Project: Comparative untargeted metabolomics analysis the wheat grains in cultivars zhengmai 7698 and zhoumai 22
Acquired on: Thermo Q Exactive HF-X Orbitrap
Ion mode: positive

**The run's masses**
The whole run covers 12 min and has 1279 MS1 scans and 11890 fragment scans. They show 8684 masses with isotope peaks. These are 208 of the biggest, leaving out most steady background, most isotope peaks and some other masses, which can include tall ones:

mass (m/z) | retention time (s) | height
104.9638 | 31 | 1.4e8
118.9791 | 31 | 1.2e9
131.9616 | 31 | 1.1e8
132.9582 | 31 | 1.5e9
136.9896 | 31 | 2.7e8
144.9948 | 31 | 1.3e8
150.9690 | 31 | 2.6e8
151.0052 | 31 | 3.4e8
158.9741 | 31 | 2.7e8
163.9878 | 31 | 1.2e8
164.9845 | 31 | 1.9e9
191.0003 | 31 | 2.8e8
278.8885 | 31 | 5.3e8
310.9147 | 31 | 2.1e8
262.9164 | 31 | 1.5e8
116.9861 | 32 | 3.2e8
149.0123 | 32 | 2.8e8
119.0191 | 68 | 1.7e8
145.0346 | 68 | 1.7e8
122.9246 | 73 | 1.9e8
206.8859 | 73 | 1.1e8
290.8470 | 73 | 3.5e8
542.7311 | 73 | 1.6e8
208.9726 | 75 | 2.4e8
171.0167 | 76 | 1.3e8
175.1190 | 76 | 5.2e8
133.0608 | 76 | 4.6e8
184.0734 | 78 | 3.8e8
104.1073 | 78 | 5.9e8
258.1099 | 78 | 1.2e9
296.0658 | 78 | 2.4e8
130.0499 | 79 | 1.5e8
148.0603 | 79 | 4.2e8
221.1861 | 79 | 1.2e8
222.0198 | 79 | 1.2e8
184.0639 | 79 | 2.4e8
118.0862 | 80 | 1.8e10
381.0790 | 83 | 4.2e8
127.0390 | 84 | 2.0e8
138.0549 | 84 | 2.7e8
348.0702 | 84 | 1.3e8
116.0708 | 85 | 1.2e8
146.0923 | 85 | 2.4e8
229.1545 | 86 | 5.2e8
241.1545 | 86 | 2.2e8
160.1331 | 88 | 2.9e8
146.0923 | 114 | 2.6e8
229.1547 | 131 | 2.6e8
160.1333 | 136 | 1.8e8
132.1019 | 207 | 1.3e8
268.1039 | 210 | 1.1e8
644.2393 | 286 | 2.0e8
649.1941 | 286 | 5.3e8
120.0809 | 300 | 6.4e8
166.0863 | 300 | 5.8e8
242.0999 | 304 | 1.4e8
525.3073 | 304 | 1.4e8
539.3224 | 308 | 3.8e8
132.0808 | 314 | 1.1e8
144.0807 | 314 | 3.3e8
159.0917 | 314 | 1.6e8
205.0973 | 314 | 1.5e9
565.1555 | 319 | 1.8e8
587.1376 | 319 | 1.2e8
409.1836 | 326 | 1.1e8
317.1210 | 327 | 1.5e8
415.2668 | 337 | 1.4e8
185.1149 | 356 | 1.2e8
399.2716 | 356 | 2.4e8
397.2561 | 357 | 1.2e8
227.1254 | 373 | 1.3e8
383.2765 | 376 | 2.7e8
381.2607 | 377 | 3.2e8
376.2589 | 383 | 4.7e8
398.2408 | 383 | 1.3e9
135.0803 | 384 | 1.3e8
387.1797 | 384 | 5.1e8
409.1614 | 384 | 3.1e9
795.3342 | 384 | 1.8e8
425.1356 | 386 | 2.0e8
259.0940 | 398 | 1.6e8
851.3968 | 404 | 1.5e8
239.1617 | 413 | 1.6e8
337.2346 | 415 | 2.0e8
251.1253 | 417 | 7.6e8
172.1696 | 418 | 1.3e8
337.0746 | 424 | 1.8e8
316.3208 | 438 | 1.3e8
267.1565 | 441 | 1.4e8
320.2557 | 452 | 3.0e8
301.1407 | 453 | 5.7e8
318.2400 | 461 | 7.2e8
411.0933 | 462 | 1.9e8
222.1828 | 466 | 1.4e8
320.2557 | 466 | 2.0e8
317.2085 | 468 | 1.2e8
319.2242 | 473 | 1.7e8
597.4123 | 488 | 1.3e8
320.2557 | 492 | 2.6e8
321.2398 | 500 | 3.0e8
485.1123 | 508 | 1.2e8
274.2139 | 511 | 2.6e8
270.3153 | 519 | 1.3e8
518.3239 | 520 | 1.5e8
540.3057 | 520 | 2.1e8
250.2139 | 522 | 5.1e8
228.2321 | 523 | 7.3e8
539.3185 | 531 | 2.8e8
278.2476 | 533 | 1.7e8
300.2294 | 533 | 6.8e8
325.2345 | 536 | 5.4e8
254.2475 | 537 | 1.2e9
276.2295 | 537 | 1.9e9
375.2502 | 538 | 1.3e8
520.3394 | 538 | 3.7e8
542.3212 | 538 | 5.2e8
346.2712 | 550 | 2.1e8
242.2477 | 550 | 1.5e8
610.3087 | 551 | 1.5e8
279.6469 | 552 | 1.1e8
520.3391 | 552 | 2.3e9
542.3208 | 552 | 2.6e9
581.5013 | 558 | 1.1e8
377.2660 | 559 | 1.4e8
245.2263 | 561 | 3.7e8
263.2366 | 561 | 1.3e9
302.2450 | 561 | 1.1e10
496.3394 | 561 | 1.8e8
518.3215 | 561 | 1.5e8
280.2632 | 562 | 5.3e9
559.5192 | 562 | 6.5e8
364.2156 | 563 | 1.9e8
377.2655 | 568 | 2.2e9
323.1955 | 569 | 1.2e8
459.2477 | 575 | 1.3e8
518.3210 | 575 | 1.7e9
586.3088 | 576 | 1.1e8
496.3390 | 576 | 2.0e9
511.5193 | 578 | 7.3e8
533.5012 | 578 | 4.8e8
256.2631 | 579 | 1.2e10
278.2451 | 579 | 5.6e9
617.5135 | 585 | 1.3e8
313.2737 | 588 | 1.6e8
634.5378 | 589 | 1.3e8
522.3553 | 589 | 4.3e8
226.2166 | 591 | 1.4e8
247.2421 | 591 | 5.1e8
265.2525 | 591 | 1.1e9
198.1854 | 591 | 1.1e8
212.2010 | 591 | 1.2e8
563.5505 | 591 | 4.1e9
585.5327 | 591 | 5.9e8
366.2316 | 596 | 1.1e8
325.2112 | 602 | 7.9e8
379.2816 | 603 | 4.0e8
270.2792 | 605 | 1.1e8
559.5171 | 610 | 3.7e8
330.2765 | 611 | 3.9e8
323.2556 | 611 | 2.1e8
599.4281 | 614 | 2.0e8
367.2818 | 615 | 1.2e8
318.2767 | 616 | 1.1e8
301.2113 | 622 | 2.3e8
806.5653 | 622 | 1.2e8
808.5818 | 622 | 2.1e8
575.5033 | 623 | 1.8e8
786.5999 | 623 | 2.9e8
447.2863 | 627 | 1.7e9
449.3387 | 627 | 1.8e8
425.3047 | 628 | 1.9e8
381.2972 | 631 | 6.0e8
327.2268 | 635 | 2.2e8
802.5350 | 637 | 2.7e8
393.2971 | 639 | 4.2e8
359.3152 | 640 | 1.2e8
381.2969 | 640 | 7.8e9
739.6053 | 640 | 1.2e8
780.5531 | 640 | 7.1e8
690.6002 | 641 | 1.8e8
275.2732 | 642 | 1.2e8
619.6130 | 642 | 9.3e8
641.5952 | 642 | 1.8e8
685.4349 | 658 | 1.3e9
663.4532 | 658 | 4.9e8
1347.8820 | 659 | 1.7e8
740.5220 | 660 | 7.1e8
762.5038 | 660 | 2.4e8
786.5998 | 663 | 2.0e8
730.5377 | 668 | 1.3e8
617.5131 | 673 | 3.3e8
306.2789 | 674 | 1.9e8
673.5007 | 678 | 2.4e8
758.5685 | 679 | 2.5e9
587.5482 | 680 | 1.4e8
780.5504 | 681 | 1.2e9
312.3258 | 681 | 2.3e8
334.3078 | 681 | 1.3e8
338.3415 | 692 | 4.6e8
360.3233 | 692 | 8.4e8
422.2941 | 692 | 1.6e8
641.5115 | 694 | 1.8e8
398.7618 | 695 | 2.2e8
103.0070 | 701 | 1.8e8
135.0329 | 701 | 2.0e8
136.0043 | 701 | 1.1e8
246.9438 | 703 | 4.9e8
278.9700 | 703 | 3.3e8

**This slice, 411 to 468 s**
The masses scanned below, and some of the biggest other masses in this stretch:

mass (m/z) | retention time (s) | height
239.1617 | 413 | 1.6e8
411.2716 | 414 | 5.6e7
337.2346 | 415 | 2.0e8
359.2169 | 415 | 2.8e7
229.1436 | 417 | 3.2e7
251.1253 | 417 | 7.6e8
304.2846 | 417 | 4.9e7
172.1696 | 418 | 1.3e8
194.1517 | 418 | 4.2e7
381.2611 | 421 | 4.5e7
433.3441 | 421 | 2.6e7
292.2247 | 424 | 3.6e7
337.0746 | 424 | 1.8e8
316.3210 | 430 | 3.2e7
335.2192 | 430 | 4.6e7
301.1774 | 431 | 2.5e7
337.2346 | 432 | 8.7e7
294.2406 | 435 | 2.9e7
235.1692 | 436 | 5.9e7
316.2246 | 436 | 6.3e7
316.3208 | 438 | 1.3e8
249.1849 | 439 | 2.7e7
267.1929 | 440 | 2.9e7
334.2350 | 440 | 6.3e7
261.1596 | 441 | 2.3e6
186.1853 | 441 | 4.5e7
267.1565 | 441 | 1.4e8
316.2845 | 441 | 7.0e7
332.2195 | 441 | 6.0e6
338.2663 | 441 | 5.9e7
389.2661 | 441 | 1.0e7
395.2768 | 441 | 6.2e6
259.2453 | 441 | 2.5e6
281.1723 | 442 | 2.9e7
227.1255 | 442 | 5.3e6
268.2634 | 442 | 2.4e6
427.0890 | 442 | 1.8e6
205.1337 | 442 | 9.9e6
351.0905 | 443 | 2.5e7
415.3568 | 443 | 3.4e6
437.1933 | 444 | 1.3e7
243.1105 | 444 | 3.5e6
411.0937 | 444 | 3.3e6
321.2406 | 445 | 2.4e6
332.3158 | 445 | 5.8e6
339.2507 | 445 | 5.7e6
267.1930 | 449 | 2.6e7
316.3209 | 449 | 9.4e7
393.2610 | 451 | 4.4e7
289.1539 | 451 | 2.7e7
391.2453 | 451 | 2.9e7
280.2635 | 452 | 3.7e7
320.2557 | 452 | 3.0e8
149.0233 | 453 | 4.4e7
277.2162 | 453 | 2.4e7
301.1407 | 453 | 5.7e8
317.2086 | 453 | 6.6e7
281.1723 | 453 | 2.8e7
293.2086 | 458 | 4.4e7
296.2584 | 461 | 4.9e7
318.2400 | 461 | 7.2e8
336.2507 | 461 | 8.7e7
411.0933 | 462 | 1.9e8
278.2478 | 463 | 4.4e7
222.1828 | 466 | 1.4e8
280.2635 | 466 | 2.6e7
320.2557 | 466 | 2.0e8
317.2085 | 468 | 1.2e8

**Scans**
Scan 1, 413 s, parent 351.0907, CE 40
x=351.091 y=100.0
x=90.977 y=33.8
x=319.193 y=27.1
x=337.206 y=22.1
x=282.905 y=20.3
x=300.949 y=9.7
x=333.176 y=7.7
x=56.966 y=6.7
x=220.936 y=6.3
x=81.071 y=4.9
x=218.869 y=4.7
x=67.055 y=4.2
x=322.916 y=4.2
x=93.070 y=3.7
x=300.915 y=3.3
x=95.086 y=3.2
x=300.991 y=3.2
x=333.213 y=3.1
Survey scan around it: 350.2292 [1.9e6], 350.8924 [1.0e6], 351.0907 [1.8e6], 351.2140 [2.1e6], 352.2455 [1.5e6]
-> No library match. No formula scored well. Fragments with one fitting formula: 95.086 C7H11+, 93.070 C7H9+, 81.071 C6H9+, 67.055 C5H7+. The spectrum may be mixed.

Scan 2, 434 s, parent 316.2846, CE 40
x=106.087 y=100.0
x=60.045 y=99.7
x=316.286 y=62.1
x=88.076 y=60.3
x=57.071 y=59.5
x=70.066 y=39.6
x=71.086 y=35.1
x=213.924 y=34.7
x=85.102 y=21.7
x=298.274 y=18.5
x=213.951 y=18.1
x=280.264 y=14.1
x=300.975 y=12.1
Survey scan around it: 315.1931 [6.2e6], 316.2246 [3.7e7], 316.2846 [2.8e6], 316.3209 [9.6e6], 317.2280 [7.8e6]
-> Likely formula C18H37NO3 ([M+H]+, ion C18H38NO3+). Class: Fatty Acyls. The spectrum may be mixed.
Chance of each structure for C18H37NO3 [M+H]+: CCCCCCCCCCCCCC(=O)NC(CO)C(C)O (in silico), p=0.19; none of these, p=0.81
Annotated peaks: 57.071 C4H9+; 60.045 C2H6NO+; 70.066 C4H8N+; 71.086 C5H11+; 85.102 C6H13+; 88.076 C4H10NO+; 106.087 C4H12NO2+; 280.264 C18H34NO+ (2 H2O lost); 298.274 C18H36NO2+ (H2O lost); 316.286 C18H38NO3+ precursor

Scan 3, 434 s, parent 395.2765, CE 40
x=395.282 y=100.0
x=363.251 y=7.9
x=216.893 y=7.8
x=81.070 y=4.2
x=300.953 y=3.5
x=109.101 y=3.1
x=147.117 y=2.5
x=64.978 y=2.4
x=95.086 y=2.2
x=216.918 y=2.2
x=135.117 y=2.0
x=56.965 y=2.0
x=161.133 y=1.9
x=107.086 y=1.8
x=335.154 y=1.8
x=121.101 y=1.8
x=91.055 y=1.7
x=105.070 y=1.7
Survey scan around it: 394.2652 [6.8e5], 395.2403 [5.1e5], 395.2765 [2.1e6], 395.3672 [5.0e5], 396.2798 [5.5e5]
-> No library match. No formula scored well. Neutral losses: CH4O to 363.251. Fragments with one fitting formula: 161.133 C12H17+, 147.117 C11H15+, 135.117 C10H15+, 121.101 C9H13+, 109.101 C8H13+, 107.086 C8H11+, 105.070 C8H9+, 95.086 C7H11+, 91.055 C7H7+, 81.070 C6H9+.

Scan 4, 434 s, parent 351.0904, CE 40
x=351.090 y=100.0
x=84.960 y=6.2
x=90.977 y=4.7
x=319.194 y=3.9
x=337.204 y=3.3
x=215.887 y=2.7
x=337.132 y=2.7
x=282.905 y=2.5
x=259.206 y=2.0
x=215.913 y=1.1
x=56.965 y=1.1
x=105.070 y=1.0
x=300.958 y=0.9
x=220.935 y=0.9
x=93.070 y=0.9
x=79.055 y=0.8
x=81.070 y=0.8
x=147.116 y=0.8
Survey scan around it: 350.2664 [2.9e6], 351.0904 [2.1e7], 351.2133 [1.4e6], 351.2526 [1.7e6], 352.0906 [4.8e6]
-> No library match. No formula scored well. Fragments with one fitting formula: 147.116 C11H15+, 105.070 C8H9+, 93.070 C7H9+, 81.070 C6H9+, 79.055 C6H7+.

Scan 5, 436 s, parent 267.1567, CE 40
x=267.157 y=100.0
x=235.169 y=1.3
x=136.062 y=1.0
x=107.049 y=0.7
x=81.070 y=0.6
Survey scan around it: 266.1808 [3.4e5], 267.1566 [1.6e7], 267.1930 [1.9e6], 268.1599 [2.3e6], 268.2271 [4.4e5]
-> Ion formula probably C13H24NaO4+. Another ion of the same compound would help confirm this.

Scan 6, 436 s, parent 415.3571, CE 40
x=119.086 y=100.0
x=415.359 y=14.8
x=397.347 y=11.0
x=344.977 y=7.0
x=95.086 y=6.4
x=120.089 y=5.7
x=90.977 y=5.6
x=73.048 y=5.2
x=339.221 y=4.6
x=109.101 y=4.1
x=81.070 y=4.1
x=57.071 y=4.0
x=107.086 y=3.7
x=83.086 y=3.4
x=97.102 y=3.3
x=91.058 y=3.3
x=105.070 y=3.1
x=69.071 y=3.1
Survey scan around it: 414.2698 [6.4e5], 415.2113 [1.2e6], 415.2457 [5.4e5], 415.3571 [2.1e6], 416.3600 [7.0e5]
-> The ion is C28H47O2+.
Annotated peaks: 57.071 C4H9+; 81.070 C6H9+; 95.086 C7H11+; 109.101 C8H13+; 119.086 C9H11+; 397.347 C28H45O+ (H2O lost); 415.359 C28H47O2+ precursor

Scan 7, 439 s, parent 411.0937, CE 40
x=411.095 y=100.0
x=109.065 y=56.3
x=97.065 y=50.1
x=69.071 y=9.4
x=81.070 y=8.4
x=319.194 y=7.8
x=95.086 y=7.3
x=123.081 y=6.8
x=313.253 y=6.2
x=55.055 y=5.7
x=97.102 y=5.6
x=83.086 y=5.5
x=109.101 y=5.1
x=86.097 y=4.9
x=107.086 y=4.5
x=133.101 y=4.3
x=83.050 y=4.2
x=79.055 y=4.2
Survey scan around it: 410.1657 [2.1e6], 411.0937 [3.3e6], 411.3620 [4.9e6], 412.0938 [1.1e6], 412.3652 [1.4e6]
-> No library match. Formula candidates: C18H19O11+ 0.22; C19H15N4O7+ 0.13. Fragments with one fitting formula: 133.101 C10H13+, 123.081 C8H11O+, 109.101 C8H13+, 109.065 C7H9O+, 107.086 C8H11+, 97.102 C7H13+, 97.065 C6H9O+, 95.086 C7H11+, 86.097 C5H12N+, 83.086 C6H11+, 83.050 C5H7O+, 81.070 C6H9+, 79.055 C6H7+, 69.071 C5H9+, 55.055 C4H7+. The spectrum may be mixed.

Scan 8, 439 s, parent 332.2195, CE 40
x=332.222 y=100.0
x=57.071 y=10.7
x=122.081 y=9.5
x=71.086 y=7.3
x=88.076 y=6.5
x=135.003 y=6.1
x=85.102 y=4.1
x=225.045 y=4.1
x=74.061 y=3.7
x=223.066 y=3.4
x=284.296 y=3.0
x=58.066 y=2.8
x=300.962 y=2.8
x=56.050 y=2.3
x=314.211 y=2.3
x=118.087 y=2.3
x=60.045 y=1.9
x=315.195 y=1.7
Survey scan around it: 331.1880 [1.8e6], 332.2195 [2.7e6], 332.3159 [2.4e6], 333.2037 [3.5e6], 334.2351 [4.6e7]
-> Ion formula probably C20H30NO3+. The spectrum may be mixed.
Annotated peaks: 56.050 C3H6N+; 57.071 C4H9+; 58.066 C3H8N+; 60.045 C2H6NO+; 71.086 C5H11+; 74.061 C3H8NO+; 85.102 C6H13+; 88.076 C4H10NO+; 118.087 C5H12NO2+; 122.081 C4H12NO3+; 314.211 C20H28NO2+ (H2O lost); 315.195 C20H27O3+ (NH3 lost); 332.222 C20H30NO3+ precursor

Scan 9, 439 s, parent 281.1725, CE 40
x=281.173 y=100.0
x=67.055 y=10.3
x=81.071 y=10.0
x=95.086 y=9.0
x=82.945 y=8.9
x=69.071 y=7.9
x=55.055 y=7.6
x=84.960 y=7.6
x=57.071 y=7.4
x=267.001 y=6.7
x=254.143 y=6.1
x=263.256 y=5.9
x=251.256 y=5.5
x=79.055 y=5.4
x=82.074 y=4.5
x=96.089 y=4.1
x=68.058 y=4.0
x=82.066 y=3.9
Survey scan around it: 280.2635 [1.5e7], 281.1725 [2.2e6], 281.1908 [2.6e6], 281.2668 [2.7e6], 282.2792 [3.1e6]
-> Ion formula probably C14H26NaO4+. A better scan would help confirm this. The spectrum may be mixed.

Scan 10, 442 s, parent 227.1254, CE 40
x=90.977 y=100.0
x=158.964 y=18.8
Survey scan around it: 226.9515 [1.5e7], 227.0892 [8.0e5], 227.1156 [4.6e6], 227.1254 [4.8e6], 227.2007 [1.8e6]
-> Ion formula probably C10H20NaO4+. The call may need more than this one scan. Some main peaks are unassigned, so the spectrum may be mixed. The spectrum may be mixed.

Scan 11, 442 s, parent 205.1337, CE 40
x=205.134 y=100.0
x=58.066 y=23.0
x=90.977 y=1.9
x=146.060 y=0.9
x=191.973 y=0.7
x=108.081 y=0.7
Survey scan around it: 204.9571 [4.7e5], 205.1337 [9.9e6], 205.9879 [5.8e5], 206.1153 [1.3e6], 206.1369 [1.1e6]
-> Likely formula C12H16N2O ([M+H]+, ion C12H17N2O+).
Chance of each structure for C12H16N2O [M+H]+: N-Methylcytisine, CN1CC2CC(C1)c1cccc(=O)n1C2, p=0.49; none of these, p=0.51
Annotated peaks: 58.066 C3H8N+; 205.134 C12H17N2O+ precursor

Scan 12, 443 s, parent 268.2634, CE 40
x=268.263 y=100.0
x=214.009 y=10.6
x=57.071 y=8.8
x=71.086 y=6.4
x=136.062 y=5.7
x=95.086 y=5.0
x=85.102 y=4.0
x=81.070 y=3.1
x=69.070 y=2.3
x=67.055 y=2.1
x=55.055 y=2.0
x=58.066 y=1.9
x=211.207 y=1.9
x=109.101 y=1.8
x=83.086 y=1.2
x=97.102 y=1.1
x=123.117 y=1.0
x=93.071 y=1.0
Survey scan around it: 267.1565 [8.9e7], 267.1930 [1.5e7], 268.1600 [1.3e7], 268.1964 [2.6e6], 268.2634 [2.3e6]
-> The ion is C17H34NO+. The spectrum may be mixed.
Annotated peaks: 55.055 C4H7+; 57.071 C4H9+; 58.066 C3H8N+; 67.055 C5H7+; 69.070 C5H9+; 71.086 C5H11+; 81.070 C6H9+; 83.086 C6H11+; 85.102 C6H13+; 93.071 C7H9+; 95.086 C7H11+; 97.102 C7H13+; 109.101 C8H13+; 123.117 C9H15+; 211.207 C14H27O+ (C3H7N lost); 268.263 C17H34NO+ precursor

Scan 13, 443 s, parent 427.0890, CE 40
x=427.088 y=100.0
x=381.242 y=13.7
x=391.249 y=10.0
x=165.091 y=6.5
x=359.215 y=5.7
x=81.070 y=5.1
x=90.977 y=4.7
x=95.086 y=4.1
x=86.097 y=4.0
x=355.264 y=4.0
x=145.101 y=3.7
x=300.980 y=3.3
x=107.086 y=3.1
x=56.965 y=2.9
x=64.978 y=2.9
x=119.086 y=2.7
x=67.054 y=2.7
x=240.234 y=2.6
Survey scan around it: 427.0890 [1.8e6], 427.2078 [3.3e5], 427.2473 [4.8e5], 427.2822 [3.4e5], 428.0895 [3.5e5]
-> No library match. No formula scored well. Fragments with one fitting formula: 145.101 C11H13+, 119.086 C9H11+, 107.086 C8H11+, 95.086 C7H11+, 86.097 C5H12N+, 81.070 C6H9+, 67.054 C5H7+. The spectrum may be mixed.

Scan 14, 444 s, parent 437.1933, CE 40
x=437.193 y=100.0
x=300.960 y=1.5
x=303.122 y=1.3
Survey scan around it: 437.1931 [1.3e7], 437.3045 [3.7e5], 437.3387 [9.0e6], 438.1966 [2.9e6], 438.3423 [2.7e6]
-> Ion formula probably C24H30NaO6+. A better scan would help confirm this.

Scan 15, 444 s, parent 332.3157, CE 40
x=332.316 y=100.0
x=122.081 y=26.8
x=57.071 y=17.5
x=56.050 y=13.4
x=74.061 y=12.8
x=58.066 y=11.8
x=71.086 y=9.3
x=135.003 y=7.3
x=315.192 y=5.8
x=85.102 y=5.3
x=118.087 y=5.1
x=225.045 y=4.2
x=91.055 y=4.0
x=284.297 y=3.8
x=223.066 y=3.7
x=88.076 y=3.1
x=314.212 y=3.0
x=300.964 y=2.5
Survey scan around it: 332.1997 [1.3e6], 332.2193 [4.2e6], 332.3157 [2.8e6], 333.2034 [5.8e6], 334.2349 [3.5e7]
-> The ion is C19H42NO3+. Class: Organonitrogen compounds.
Chance of each structure for C19H42NO3 [M]+: CCCCCCCCCCCCCCC[N+](O)(CCO)CCO (in silico), p=0.15; none of these, p=0.85
Annotated peaks: 56.050 C3H6N+; 57.071 C4H9+; 58.066 C3H8N+; 71.086 C5H11+; 74.061 C3H8NO+; 85.102 C6H13+; 88.076 C4H10NO+; 91.055 C7H7+; 118.087 C5H12NO2+; 122.081 C4H12NO3+; 284.297 C18H38NO+ (CH4O2 lost); 332.316 C19H42NO3+ precursor

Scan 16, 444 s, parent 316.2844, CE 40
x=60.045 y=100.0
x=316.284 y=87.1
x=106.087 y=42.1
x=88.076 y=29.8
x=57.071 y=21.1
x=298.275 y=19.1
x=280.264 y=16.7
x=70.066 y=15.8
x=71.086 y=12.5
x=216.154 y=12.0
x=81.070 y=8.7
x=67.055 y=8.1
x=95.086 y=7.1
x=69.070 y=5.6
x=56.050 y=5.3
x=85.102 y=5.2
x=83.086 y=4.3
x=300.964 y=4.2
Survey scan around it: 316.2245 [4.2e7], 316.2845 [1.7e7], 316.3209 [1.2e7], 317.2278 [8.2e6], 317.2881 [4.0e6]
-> Likely formula C18H37NO3 ([M+H]+, ion C18H38NO3+). The spectrum may be mixed.
Chance of each structure for C18H37NO3 [M+H]+: 2-(hydroxymethyl)-5-tridecylpyrrolidine-3,4-diol, CCCCCCCCCCCCCC1NC(CO)C(O)C1O, p=0.10; none of these, p=0.90
Annotated peaks: 56.050 C3H6N+; 57.071 C4H9+; 60.045 C2H6NO+; 67.055 C5H7+; 69.070 C5H9+; 70.066 C4H8N+; 71.086 C5H11+; 81.070 C6H9+; 83.086 C6H11+; 85.102 C6H13+; 88.076 C4H10NO+; 95.086 C7H11+; 106.087 C4H12NO2+; 280.264 C18H34NO+ (2 H2O lost); 298.275 C18H36NO2+ (H2O lost); 316.284 C18H38NO3+ precursor

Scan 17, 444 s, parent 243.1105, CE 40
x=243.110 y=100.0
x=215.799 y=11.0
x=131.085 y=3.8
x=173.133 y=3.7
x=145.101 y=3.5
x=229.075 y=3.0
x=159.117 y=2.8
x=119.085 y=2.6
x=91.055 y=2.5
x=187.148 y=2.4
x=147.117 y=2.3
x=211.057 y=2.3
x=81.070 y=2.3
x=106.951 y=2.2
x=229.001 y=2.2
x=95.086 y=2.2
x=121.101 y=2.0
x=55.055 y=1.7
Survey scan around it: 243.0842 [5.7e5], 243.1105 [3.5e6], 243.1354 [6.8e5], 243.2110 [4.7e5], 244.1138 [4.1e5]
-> The ion is C12H16N2NaO2+. Another ion of the same compound would help confirm this.
Annotated peaks: 55.055 C4H7+; 81.070 C6H9+; 91.055 C7H7+; 95.086 C7H11+; 119.085 C9H11+; 121.101 C9H13+; 131.085 C10H11+; 145.101 C11H13+ (CH3N2NaO2 lost); 147.117 C11H15+ (CHN2NaO2 lost); 159.117 C12H15+ (HN2NaO2 lost); 243.110 C12H16N2NaO2+ precursor

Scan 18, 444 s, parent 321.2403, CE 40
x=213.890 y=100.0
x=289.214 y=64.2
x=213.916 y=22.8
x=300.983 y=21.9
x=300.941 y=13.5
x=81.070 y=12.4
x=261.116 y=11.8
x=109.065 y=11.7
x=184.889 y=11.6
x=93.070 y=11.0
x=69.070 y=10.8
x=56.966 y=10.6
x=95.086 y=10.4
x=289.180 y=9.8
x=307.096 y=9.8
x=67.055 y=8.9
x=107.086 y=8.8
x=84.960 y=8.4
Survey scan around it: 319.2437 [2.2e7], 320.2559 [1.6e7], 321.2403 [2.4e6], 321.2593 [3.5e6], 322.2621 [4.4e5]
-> Ion formula probably C18H34NaO3+. Possibly formed in the source. The spectrum may be mixed.

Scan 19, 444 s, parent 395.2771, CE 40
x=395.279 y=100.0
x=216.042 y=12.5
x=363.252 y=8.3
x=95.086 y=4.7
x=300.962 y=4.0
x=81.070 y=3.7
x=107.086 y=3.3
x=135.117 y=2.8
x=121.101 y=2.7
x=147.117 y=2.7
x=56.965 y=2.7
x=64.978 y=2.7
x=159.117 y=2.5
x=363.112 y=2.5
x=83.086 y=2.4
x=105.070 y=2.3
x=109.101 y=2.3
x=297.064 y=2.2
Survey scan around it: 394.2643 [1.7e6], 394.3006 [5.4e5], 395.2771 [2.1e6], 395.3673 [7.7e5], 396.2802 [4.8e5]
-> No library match. No formula scored well. Neutral losses: CH4O to 363.252. Fragments with one fitting formula: 159.117 C12H15+, 147.117 C11H15+, 135.117 C10H15+, 121.101 C9H13+, 109.101 C8H13+, 107.086 C8H11+, 105.070 C8H9+, 95.086 C7H11+, 83.086 C6H11+, 81.070 C6H9+.

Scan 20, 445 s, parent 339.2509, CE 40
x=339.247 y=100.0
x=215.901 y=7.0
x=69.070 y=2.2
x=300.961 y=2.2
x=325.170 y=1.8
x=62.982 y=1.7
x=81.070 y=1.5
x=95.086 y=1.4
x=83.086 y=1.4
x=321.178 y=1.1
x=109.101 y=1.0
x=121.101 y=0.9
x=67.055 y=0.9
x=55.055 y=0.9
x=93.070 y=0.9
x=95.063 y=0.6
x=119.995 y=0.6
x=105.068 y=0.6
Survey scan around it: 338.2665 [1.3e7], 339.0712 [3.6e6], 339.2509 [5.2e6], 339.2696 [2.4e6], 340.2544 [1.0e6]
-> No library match. No formula scored well. Fragments with one fitting formula: 121.101 C9H13+, 109.101 C8H13+, 95.086 C7H11+, 93.070 C7H9+, 83.086 C6H11+, 81.070 C6H9+, 69.070 C5H9+, 67.055 C5H7+, 55.055 C4H7+. The spectrum may be mixed.

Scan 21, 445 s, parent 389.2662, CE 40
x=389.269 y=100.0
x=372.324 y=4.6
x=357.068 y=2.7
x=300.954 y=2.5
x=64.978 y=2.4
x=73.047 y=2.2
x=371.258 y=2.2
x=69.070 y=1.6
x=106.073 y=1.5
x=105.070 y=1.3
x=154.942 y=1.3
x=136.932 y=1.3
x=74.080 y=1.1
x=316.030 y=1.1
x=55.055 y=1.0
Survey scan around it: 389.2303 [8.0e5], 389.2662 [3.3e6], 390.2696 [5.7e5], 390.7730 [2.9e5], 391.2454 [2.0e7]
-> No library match. No formula scored well. Neutral losses: H2O to 371.258. Fragments with one fitting formula: 105.070 C8H9+, 69.070 C5H9+, 55.055 C4H7+.

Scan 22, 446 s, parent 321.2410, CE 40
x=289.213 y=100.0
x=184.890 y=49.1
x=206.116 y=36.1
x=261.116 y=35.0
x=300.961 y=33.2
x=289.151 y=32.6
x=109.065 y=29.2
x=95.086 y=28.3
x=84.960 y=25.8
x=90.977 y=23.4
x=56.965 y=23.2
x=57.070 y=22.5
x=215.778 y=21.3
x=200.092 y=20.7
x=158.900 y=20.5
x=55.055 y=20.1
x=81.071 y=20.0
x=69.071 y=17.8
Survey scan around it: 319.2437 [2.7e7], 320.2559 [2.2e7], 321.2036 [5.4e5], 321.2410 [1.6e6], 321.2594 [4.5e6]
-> The ion is C18H34NaO3+. Another ion of the same compound would help confirm this. The spectrum may be mixed.

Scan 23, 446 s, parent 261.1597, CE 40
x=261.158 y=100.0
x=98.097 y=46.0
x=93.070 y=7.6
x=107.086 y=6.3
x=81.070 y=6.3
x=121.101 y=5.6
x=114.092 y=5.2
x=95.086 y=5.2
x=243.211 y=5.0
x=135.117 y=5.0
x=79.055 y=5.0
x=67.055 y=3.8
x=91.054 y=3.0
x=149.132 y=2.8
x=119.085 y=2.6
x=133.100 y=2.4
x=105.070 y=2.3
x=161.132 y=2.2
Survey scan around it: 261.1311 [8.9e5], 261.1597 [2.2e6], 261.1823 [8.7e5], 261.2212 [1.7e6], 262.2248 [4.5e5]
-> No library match. Formula candidates: C15H21N2O2+ 0.92. Top candidate: [M+H]+ of C15H20N2O2. Assuming C15H21N2O2+: assigned product ions: 161.132 C12H17+, 135.117 C10H15+, 121.101 C9H13+, 119.085 C9H11+, 114.092 C6H12NO+, 107.086 C8H11+, 105.070 C8H9+, 98.097 C6H12N+, 95.086 C7H11+, 93.070 C7H9+, 91.054 C7H7+, 81.070 C6H9+, 79.055 C6H7+, 67.055 C5H7+. The spectrum may be mixed.

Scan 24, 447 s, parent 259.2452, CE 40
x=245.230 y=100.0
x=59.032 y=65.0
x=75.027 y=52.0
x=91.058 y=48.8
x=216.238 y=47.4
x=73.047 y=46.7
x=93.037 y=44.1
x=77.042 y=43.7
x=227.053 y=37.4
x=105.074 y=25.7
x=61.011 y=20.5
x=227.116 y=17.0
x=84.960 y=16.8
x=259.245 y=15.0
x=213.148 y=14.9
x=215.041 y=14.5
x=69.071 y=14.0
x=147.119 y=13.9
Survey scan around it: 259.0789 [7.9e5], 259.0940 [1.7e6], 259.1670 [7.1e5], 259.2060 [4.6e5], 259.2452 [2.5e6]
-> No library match. No formula scored well. The spectrum may be mixed.

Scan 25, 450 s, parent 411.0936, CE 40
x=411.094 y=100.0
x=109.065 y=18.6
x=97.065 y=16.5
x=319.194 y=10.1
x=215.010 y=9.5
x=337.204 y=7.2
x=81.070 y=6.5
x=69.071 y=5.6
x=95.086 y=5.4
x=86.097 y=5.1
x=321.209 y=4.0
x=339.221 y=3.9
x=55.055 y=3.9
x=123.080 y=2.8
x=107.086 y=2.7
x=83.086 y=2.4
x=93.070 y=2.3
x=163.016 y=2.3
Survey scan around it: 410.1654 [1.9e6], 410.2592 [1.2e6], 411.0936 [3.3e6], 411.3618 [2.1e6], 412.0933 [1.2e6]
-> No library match. No formula scored well. Fragments with one fitting formula: 109.065 C7H9O+, 107.086 C8H11+, 97.065 C6H9O+, 95.086 C7H11+, 93.070 C7H9+, 86.097 C5H12N+, 83.086 C6H11+, 81.070 C6H9+, 69.071 C5H9+, 55.055 C4H7+. The spectrum may be mixed.

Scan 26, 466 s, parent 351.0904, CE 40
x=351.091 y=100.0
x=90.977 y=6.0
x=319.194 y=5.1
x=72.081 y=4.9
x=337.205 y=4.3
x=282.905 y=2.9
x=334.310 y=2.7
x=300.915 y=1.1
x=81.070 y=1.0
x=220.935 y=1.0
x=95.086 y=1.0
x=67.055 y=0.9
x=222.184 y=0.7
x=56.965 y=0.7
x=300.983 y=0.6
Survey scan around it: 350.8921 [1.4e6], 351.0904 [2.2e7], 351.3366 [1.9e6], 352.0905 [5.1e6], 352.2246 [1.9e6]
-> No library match. No formula scored well. Fragments with one fitting formula: 95.086 C7H11+, 81.070 C6H9+, 72.081 C4H10N+, 67.055 C5H7+.

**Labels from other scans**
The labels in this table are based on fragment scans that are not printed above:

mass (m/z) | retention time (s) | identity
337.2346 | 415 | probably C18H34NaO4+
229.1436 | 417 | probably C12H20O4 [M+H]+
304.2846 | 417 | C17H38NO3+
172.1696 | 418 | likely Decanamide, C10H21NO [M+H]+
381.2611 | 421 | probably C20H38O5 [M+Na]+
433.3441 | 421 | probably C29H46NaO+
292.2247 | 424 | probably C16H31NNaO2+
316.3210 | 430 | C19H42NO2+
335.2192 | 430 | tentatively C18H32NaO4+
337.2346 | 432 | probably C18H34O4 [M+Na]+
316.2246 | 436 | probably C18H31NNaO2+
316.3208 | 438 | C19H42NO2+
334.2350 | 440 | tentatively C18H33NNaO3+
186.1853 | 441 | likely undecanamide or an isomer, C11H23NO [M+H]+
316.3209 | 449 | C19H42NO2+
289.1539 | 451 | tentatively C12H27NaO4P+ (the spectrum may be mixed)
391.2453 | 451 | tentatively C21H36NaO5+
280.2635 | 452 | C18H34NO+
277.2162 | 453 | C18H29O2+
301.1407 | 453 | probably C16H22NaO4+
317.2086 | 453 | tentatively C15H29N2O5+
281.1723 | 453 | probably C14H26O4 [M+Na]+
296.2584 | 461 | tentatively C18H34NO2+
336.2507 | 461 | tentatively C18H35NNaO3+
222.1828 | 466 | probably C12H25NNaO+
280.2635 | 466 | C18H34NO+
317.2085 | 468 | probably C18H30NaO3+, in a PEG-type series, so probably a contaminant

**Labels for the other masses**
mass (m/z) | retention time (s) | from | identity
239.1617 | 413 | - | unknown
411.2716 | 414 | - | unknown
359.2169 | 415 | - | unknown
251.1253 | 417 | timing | probably [M+Na]+ of the molecule that gives 229.1436 (C12H20O4)
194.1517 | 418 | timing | probably [M+Na]+ of the molecule that gives 172.1696 (likely Decanamide)
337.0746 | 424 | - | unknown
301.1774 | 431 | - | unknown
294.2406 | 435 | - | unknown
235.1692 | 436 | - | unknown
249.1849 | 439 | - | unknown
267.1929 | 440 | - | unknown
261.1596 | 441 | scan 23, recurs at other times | unknown (perhaps background, or a peak's tail)
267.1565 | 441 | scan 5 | tentatively C13H24NaO4+
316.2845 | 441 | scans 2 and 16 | probably C18H37NO3 [M+H]+ (the spectrum may be mixed)
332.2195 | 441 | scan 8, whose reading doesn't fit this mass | unknown
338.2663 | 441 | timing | probably [M+Na]+ of the molecule that gives 316.2845 (C18H37NO3)
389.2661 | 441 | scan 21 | unknown
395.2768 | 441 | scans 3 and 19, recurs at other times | unknown (perhaps background, or a peak's tail)
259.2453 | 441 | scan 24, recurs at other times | unknown (perhaps background, or a peak's tail)
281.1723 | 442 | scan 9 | tentatively C14H26NaO4+ (the spectrum may be mixed)
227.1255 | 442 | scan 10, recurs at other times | tentatively C10H20NaO4+ (the spectrum may be mixed) (perhaps background, or a peak's tail)
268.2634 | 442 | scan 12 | C17H34NO+ (the spectrum may be mixed)
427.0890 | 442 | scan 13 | unknown
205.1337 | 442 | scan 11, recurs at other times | probably C12H16N2O [M+H]+ (perhaps background, or a peak's tail)
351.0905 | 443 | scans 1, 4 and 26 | unknown
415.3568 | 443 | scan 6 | C28H47O2+
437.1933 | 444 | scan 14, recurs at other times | tentatively C24H30NaO6+ (perhaps background, or a peak's tail)
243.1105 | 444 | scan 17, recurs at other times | probably C12H16N2NaO2+ (perhaps background, or a peak's tail)
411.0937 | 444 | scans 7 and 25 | unknown
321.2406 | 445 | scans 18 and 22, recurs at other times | tentatively C18H34NaO3+ (the spectrum may be mixed) (perhaps background, or a peak's tail)
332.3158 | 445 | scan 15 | C19H42NO3+
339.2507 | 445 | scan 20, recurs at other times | unknown (perhaps background, or a peak's tail)
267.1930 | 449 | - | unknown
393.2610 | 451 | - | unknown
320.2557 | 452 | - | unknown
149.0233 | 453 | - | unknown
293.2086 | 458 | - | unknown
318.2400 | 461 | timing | probably [M+Na]+ of the molecule that gives 296.2584 (tentatively C18H33NO2)
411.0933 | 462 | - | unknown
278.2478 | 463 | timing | probably [M+H-H2O]+ of the molecule that gives 296.2584 (tentatively C18H33NO2)
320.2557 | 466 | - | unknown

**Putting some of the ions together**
- At 417 s, 2 masses probably come from one molecule, C12H20O4: 229.1436 [M+H]+ and 251.1253 [M+Na]+.
- At 418 s, 2 masses probably come from one molecule, likely Decanamide (C10H21NO): 172.1696 [M+H]+ and 194.1517 [M+Na]+.
- At 441 s, 2 masses probably come from one molecule, C18H37NO3: 316.2845 [M+H]+ and 338.2663 [M+Na]+.
- At 461 s, 3 masses probably come from one molecule, C18H33NO2: 296.2584 [M+H]+, 318.2400 [M+Na]+ and 278.2478 [M+H-H2O]+.